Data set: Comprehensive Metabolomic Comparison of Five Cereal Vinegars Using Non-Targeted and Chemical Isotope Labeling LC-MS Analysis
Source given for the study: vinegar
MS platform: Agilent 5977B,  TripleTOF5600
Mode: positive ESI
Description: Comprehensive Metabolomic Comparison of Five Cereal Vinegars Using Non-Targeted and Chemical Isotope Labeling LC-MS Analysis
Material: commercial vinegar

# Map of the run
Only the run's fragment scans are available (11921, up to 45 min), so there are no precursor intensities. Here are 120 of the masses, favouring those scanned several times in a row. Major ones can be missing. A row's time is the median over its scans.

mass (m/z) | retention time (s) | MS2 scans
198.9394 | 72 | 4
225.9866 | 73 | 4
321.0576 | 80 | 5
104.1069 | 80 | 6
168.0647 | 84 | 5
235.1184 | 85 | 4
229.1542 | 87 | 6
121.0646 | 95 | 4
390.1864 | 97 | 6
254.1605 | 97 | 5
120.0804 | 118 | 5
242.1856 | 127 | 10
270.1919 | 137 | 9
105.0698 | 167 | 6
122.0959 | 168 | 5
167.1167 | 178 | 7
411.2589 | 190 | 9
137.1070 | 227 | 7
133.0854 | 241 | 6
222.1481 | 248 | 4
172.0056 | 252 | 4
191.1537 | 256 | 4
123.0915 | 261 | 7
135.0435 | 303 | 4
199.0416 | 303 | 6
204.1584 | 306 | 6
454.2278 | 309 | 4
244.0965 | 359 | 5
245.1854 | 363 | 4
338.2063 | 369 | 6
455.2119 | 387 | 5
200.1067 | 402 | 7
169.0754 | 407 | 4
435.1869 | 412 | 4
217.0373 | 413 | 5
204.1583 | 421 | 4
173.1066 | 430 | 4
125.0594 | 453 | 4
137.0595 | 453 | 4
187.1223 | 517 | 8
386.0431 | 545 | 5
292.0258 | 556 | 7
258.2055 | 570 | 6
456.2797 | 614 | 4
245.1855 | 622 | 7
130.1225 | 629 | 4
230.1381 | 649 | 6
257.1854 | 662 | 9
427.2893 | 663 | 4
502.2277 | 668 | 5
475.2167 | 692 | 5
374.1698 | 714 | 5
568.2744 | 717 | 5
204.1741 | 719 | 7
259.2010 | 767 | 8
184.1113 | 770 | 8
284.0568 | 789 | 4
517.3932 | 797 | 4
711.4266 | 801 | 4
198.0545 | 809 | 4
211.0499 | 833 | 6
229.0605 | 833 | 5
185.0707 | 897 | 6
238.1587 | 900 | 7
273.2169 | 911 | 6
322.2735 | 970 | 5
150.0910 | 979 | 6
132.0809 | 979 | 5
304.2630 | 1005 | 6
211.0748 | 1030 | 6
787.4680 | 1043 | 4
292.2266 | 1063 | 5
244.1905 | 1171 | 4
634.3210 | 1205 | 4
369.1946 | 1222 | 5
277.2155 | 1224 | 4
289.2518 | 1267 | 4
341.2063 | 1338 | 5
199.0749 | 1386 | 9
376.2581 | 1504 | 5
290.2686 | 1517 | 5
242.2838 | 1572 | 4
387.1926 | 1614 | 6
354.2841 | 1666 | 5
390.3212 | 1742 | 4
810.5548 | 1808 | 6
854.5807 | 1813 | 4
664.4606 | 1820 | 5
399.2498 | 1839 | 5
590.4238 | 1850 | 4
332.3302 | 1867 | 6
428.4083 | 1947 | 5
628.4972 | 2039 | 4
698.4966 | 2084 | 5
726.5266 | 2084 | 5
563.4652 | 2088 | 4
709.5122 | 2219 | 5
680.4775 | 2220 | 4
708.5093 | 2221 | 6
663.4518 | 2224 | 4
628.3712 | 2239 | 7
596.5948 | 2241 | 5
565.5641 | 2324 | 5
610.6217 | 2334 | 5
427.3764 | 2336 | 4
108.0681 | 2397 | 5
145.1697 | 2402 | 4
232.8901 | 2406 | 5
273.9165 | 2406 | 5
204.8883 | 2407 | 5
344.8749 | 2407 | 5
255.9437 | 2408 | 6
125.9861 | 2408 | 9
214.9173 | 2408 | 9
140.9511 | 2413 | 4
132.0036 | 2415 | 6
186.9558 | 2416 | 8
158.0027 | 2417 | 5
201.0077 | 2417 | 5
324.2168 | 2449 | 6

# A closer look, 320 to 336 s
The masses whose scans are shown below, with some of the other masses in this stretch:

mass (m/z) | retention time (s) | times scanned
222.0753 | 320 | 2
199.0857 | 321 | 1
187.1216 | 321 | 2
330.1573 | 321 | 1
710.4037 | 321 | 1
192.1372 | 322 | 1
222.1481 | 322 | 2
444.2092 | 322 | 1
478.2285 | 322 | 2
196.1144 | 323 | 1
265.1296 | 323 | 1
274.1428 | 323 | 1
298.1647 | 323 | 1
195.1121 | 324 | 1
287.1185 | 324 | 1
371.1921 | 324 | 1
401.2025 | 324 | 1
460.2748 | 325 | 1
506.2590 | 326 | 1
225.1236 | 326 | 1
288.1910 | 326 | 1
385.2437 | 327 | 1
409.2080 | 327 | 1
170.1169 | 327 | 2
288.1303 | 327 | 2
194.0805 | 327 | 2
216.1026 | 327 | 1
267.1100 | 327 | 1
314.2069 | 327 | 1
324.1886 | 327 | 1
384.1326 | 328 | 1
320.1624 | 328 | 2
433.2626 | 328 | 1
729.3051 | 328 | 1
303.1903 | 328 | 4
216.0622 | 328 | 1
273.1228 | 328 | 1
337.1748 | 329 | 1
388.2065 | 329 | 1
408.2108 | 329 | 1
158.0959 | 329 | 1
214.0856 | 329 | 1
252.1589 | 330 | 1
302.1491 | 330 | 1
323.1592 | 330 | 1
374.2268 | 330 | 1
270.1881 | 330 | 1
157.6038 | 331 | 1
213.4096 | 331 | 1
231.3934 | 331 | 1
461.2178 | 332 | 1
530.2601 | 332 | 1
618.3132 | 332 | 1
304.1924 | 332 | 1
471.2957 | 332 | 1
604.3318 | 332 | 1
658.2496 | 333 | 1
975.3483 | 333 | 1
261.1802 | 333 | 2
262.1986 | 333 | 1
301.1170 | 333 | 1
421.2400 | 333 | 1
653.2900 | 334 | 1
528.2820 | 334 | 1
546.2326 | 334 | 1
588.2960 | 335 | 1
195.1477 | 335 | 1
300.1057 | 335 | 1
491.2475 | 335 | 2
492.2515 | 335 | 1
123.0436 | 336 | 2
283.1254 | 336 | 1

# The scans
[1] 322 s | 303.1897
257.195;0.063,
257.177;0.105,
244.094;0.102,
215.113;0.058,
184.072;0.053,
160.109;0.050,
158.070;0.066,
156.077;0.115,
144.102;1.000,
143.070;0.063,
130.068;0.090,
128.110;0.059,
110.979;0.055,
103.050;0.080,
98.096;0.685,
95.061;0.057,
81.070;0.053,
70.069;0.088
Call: Tentative composition C14H27N2O5+. Confidence 0.54.
Peak formulas, by exact mass:
- 81.070 C6H9+
- 95.061 C5H7N2+
- 98.096 C6H12N+
- 103.050 C3H7N2O2+
- 143.070 C7H11O3+
- 144.102 C7H14NO2+

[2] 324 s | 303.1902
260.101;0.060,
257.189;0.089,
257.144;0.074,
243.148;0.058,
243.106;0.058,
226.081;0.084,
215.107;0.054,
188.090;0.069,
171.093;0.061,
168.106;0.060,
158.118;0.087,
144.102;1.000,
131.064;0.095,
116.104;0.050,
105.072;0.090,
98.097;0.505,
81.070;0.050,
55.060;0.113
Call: C14H27N2O5+; most likely C14H26N2O5 as [M+H]+. No structure assigned. Confidence 0.80.
Peak formulas, by exact mass:
- 81.070 C6H9+
- 98.097 C6H12N+
- 144.102 C7H14NO2+
- 158.118 C8H16NO2+

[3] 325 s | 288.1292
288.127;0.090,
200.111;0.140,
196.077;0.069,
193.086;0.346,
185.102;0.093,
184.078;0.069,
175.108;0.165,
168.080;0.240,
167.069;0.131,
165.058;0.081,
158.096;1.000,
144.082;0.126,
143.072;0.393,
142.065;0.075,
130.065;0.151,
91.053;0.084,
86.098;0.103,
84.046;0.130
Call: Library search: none. No confident formula. Small ions: 144.082 C10H10N+.

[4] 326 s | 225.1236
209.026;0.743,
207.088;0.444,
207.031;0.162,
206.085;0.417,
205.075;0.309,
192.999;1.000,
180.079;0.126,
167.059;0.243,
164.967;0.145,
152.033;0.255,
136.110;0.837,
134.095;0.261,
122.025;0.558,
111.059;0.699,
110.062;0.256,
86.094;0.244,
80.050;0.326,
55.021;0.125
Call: Tentative composition C11H17N2O3+. A better scan would help confirm this. Much of the strong signal is not assigned to this ion.

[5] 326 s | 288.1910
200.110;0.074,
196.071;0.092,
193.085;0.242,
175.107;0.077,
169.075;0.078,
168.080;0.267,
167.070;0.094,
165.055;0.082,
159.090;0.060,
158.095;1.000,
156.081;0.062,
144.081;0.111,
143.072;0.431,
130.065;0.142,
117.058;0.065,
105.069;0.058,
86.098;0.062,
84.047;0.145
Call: C13H26N3O4+; most likely C13H25N3O4 as [M+H]+. No structure assigned. A better scan would help confirm this. Confidence 0.72.
Peak formulas, by exact mass:
- 130.065 C9H8N+
- 144.081 C10H10N+
- 156.081 C11H10N+
- 175.107 C7H15N2O3+
Ranked candidates for C13H25N3O4 [M+H]+:
- Ile-Gly-Val, CCC(C)C(N)C(=O)NCC(=O)NC(C(=O)O)C(C)C: 40%
- Leu-Gly-Val, CC(C)CC(N)C(=O)NCC(=O)NC(C(=O)O)C(C)C: 4%
- something else: 56%

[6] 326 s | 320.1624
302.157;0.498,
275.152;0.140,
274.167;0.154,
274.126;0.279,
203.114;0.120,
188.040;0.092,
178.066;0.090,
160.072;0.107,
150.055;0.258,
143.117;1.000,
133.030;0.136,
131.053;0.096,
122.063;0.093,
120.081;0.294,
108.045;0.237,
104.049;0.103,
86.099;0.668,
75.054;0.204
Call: C13H26N3O4S+; most likely C13H25N3O4S as [M+H]+. No structure assigned. Confidence 0.72.
Peak formulas, by exact mass:
- 104.049 C7H6N+
- 108.045 C6H6NO+
- 120.081 C8H10N+
- 122.063 C4H12NOS+
- 131.053 C6H11OS+
- 143.117 C7H15N2O+
- 150.055 C8H8NO2+
- 160.072 C5H10N3O3+
Ranked candidates for C13H25N3O4S [M+H]+:
- Gly-Ile-Met, CCC(C)C(NC(=O)CN)C(=O)NC(CCSC)C(=O)O: 8%
- Gly-Leu-Met, CSCCC(NC(=O)C(CC(C)C)NC(=O)CN)C(=O)O: 5%
- something else: 87%

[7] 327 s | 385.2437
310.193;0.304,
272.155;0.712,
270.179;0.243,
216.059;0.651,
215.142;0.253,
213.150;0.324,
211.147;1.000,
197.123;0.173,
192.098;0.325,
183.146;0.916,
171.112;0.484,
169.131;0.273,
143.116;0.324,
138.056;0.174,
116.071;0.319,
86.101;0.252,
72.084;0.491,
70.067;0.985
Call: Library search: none. No confident formula. Small ions: 138.056 C7H8NO2+, 116.071 C5H10NO2+.

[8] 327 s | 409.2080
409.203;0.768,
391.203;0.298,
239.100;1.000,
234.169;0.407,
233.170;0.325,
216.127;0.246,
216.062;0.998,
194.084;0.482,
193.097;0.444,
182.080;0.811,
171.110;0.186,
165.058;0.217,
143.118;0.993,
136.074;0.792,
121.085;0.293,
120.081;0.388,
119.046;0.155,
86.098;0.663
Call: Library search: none. No confident formula. Small ions: 120.081 C8H10N+, 86.098 C5H12N+. Commonly read as 120.081 (phenylalanine immonium), 86.098 (leucine or isoleucine immonium), though other structures fit.

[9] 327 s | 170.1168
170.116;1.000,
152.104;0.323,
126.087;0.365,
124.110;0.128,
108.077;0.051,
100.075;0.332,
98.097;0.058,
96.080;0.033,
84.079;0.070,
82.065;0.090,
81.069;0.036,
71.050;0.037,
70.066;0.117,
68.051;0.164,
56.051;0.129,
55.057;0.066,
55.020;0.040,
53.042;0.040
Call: The ion is C9H16NO2+. A better scan would help confirm this.

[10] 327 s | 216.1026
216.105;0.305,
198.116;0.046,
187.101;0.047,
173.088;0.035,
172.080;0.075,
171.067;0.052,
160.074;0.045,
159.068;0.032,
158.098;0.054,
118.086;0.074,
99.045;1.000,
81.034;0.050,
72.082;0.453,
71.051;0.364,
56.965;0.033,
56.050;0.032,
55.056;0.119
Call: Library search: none. No confident formula.

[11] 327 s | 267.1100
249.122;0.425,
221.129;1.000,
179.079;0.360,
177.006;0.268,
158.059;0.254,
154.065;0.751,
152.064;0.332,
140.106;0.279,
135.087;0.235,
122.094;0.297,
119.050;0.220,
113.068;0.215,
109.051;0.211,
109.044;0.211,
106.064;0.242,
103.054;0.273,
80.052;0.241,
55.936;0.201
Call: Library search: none. No confident formula. Small ions: 103.054 C8H7+.

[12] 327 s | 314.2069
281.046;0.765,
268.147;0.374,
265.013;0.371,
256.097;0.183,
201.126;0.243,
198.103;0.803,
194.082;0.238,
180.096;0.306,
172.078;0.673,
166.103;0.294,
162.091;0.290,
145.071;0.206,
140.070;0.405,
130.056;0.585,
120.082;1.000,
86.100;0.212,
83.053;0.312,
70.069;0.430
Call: Tentative composition C15H28N3O4+. The call may need more than this one scan.

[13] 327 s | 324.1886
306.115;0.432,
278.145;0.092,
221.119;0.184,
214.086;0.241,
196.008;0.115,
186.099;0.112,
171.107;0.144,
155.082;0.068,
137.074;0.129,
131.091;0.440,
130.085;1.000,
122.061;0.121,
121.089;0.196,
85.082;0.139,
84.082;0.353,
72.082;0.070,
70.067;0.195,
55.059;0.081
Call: Tentative composition C14H27N3NaO4+. Another ion of the same compound would help confirm this.

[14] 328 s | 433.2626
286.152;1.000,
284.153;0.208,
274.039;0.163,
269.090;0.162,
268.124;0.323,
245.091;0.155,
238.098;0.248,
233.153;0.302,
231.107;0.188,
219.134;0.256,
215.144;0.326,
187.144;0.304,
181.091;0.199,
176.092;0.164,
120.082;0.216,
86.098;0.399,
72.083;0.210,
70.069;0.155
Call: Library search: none. No confident formula. Small ions: 120.082 C8H10N+. Commonly read as 120.082 (phenylalanine immonium), though other structures fit.

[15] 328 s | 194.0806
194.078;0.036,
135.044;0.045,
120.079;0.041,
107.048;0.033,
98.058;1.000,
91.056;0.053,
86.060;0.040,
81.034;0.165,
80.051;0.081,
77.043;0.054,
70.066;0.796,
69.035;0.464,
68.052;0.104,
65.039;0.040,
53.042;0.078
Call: The ion is C10H12NO3+. A better scan would help confirm this. Confidence 0.97.
Peak formulas, by exact mass:
- 65.039 C5H5+
- 69.035 C4H5O+
- 70.066 C4H8N+
- 81.034 C5H5O+
- 135.044 C8H7O2+

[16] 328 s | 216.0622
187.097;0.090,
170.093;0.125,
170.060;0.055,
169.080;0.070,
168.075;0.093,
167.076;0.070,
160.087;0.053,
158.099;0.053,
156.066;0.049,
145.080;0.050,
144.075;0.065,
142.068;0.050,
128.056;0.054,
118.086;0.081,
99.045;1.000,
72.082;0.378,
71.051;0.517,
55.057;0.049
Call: The ion is C10H11NNaO3+. Another ion of the same compound would help confirm this.

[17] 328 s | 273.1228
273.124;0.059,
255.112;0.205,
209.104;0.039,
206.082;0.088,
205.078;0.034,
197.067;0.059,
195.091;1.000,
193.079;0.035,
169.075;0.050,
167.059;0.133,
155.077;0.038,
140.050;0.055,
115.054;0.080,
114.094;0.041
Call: Tentatively 4-(9H-Pyrido[3,4-b]indol-1-yl)-1,2,4-butanetriol, OCC(O)CC(O)c1nccc2c1[nH]c1ccccc12 or a related isomer (C15H16N2O3, [M+H]+). Confidence 0.52.
Peak formulas, by exact mass:
- 115.054 C9H7+
- 140.050 C10H6N+
- 167.059 C8H9NO3+•
- 195.091 C13H11N2+
- 206.082 C11H12NO3+
- 255.112 C15H15N2O2+
- 273.124 C15H17N2O3+ precursor
Ranked candidates for C15H16N2O3 [M+H]+:
- 4-(9H-Pyrido[3,4-b]indol-1-yl)-1,2,4-butanetriol, OCC(O)CC(O)c1nccc2c1[nH]c1ccccc12: 38%
- OCC(O)C(O)Cc1nccc2c1[nH]c1ccccc12 (in silico): 4%
- something else: 58%

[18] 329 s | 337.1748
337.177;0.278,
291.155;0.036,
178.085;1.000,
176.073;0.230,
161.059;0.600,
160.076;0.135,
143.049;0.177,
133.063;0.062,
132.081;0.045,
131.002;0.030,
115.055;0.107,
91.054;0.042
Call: C17H25N2O5+; most likely C17H24N2O5 as [M+H]+. No structure assigned. Confidence 0.99.
Peak formulas, by exact mass:
- 91.054 C7H7+
- 115.055 C9H7+
- 132.081 C9H10N+
- 143.049 C10H7O+
- 160.076 C10H10NO+
- 161.059 C10H9O2+
- 178.085 C10H12NO2+
- 337.177 C17H25N2O5+ precursor
Ranked candidates for C17H24N2O5 [M+H]+:
- CCC(C)C(NC(=O)C1Cc2cc(O)c(O)cc2C(C)N1)C(=O)O (in silico): 7%
- CC(C)CC(NC(=O)C1Cc2cc(O)c(O)cc2C(C)N1)C(=O)O (in silico): 3%
- something else: 90%

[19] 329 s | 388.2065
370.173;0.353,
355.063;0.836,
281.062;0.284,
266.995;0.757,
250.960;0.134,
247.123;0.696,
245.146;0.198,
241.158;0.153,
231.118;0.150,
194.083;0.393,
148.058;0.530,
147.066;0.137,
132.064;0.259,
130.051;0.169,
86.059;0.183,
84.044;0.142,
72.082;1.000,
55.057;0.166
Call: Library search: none. No confident formula. Small ions: 130.051 C5H8NO3+, 84.044 C4H6NO+.

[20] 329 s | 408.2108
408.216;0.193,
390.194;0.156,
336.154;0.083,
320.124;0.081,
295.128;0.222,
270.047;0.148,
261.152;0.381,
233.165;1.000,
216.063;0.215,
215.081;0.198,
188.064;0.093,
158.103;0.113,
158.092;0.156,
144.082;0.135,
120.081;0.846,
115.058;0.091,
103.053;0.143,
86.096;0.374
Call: Tentative composition C20H30N3O6+. Confidence 0.54.
Peak formulas, by exact mass:
- 86.096 C5H12N+
- 120.081 C8H10N+
- 158.092 C6H12N3O2+
- 215.081 C12H11N2O2+
- 216.063 C9H12O6+•
- 233.165 C14H21N2O+
- 261.152 C19H19N+•
- 295.128 C14H19N2O5+
- 320.124 C15H18N3O5+
- 336.154 C16H22N3O5+
- 408.216 C20H30N3O6+ precursor
Ranked candidates for C20H29N3O6 [M+H]+:
- Leu-Phe-Glu, CC(C)CC(N)C(=O)NC(Cc1ccccc1)C(=O)NC(CCC(=O)O)C(=O)O: 18%
- Phe-Leu-Glu, CC(C)CC(NC(=O)C(N)Cc1ccccc1)C(=O)NC(CCC(=O)O)C(=O)O: 10%
- Ile-Phe-Glu, CCC(C)C(N)C(=O)NC(Cc1ccccc1)C(=O)NC(CCC(=O)O)C(=O)O: 6%
- something else: 66%

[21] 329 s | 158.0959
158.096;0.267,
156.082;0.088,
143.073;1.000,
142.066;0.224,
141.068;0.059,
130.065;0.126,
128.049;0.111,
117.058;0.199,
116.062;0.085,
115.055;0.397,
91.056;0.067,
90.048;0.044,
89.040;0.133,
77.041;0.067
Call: The ion is C11H12N+. Possibly formed in the source. Confidence 1.00.
Peak formulas, by exact mass:
- 115.055 C9H7+
- 117.058 C8H7N+•
- 128.049 C9H6N+
- 130.065 C9H8N+
- 142.066 C10H8N+
- 143.073 C10H9N+•
- 158.096 C11H12N+ precursor

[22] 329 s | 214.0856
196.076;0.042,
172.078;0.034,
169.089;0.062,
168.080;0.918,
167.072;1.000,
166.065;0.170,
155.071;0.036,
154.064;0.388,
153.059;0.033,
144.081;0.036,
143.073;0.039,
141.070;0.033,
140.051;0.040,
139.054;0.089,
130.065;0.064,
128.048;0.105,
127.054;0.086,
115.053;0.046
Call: The ion is C13H12NO2+. Confidence 1.00.
Peak formulas, by exact mass:
- 127.054 C10H7+
- 130.065 C9H8N+
- 139.054 C11H7+
- 154.064 C11H8N+
- 166.065 C12H8N+
- 167.072 C12H9N+•
- 168.080 C12H10N+
- 196.076 C13H10NO+

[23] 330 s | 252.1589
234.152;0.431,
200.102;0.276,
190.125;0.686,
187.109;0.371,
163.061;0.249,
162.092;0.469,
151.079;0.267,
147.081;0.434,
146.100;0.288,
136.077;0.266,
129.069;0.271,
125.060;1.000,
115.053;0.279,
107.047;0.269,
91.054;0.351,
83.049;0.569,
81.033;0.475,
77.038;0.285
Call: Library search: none. No confident formula. Small ions: 136.077 C8H10NO+, 91.054 C7H7+, 77.038 C6H5+. Commonly read as 136.077 (tyrosine immonium), 91.054 (benzyl or tropylium), though other structures fit.

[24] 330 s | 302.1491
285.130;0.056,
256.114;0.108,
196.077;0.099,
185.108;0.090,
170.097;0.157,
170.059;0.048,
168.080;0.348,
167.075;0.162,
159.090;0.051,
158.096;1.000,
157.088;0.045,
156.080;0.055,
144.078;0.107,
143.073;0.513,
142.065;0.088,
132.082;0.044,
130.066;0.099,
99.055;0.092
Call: C16H20N3O3+; most likely C16H19N3O3 as [M+H]+. No structure assigned. Confidence 0.95.
Peak formulas, by exact mass:
- 99.055 C4H7N2O+
- 130.066 C9H8N+
- 142.065 C10H8N+
- 143.073 C10H9N+•
- 156.080 C11H10N+
- 158.096 C11H12N+
- 168.080 C12H10N+
- 170.059 C11H8NO+
- 170.097 C12H12N+
- 185.108 C12H13N2+
- 196.077 C13H10NO+
Ranked candidates for C16H19N3O3 [M+H]+:
- CC(NC(=O)C1Cc2c([nH]c3ccccc23)C(C)N1)C(=O)O (in silico): 19%
- something else: 81%

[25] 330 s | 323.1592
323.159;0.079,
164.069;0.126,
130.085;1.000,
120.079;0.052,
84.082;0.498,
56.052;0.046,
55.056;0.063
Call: C16H23N2O5+; most likely C16H22N2O5 as [M+H]+. No structure assigned. Confidence 0.98.
Peak formulas, by exact mass:
- 130.085 C6H12NO2+
- 323.159 C16H23N2O5+ precursor
Ranked candidates for C16H22N2O5 [M+H]+:
- CC(C)C(NCC(=O)O)C(=O)NC(Cc1ccccc1)C(=O)O (in silico): 14%
- CC(C)C(NCC(=O)NC(Cc1ccccc1)C(=O)O)C(=O)O (in silico): 3%
- something else: 83%

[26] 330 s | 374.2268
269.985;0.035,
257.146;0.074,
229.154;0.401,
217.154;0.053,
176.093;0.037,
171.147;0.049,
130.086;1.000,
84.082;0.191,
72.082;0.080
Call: C17H32N3O6+; most likely C17H31N3O6 as [M+H]+. No structure assigned. Confidence 0.98.
Peak formulas, by exact mass:
- 72.082 C4H10N+
- 84.082 C5H10N+
- 130.086 C6H12NO2+
- 217.154 C10H21N2O3+
- 229.154 C11H21N2O3+
Ranked candidates for C17H31N3O6 [M+H]+:
- COC(=O)NC(C(=O)NC(C(=O)NC(C(=O)O)C(C)C)C(C)C)C(C)C: 39%
- something else: 61%

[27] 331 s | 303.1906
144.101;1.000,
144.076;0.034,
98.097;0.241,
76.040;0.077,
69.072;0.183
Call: C14H27N2O5+; most likely C14H26N2O5 as [M+H]+. No structure assigned. Confidence 0.93.
Peak formulas, by exact mass:
- 76.040 C2H6NO2+
- 98.097 C6H12N+
- 144.101 C7H14NO2+

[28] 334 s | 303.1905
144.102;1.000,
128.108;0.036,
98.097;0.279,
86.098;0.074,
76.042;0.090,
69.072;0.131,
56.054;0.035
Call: C14H27N2O5+; most likely C14H26N2O5 as [M+H]+. No structure assigned. Confidence 0.93.
Peak formulas, by exact mass:
- 86.098 C5H12N+
- 98.097 C6H12N+
- 144.102 C7H14NO2+

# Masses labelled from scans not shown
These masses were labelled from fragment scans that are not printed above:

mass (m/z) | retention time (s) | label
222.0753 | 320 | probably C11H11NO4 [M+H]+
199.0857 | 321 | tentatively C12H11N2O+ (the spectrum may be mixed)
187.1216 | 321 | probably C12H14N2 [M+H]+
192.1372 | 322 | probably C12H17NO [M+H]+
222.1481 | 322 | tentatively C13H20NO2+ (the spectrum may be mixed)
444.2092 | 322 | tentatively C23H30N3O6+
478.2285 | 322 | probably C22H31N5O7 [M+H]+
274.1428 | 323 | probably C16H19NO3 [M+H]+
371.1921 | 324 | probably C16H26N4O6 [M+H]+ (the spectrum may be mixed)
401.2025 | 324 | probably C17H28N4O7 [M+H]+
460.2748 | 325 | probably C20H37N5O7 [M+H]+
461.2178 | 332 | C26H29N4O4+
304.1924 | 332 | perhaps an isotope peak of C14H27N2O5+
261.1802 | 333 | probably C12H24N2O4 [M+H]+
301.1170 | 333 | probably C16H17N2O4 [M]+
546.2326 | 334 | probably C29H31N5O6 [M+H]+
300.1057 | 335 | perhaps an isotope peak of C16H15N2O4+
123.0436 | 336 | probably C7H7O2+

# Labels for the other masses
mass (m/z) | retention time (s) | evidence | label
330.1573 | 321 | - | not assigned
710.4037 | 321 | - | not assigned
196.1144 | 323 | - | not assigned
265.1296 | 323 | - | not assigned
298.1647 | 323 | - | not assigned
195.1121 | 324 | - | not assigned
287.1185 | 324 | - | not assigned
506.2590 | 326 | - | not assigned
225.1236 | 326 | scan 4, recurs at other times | tentatively C11H17N2O3+ (the spectrum may be mixed) (perhaps background, or a peak's tail)
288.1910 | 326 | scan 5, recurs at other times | probably C13H25N3O4 [M+H]+ (perhaps background, or a peak's tail)
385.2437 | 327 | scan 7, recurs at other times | not assigned (perhaps background, or a peak's tail)
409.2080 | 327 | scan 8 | not assigned
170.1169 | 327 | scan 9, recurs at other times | probably C9H16NO2+ (perhaps background, or a peak's tail)
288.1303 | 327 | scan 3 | not assigned
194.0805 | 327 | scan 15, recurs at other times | probably C10H12NO3+ (perhaps background, or a peak's tail)
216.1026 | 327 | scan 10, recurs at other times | not assigned (perhaps background, or a peak's tail)
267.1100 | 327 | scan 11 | not assigned
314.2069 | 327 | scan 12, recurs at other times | tentatively C15H28N3O4+ (perhaps background, or a peak's tail)
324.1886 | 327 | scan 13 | tentatively C14H27N3NaO4+
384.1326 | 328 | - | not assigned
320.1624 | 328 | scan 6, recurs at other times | probably C13H25N3O4S [M+H]+ (perhaps background, or a peak's tail)
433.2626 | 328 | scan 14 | not assigned
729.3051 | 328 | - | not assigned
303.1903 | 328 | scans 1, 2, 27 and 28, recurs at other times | probably C14H26N2O5 [M+H]+ (perhaps background, or a peak's tail)
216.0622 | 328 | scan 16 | probably C10H11NNaO3+
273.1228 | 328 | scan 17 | tentatively 4-(9H-Pyrido[3,4-b]indol-1-yl)-1,2,4-butanetriol or an isomer, C15H16N2O3 [M+H]+
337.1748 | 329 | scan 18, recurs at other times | probably C17H24N2O5 [M+H]+ (perhaps background, or a peak's tail)
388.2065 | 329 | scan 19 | not assigned
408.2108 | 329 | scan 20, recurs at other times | tentatively C20H30N3O6+ (perhaps background, or a peak's tail)
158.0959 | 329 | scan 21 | C11H12N+
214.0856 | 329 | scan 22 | C13H12NO2+
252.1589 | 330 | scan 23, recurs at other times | not assigned (perhaps background, or a peak's tail)
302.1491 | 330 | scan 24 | probably C16H19N3O3 [M+H]+
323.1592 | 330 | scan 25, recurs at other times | probably C16H22N2O5 [M+H]+ (perhaps background, or a peak's tail)
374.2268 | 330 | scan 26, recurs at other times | probably C17H31N3O6 [M+H]+ (perhaps background, or a peak's tail)
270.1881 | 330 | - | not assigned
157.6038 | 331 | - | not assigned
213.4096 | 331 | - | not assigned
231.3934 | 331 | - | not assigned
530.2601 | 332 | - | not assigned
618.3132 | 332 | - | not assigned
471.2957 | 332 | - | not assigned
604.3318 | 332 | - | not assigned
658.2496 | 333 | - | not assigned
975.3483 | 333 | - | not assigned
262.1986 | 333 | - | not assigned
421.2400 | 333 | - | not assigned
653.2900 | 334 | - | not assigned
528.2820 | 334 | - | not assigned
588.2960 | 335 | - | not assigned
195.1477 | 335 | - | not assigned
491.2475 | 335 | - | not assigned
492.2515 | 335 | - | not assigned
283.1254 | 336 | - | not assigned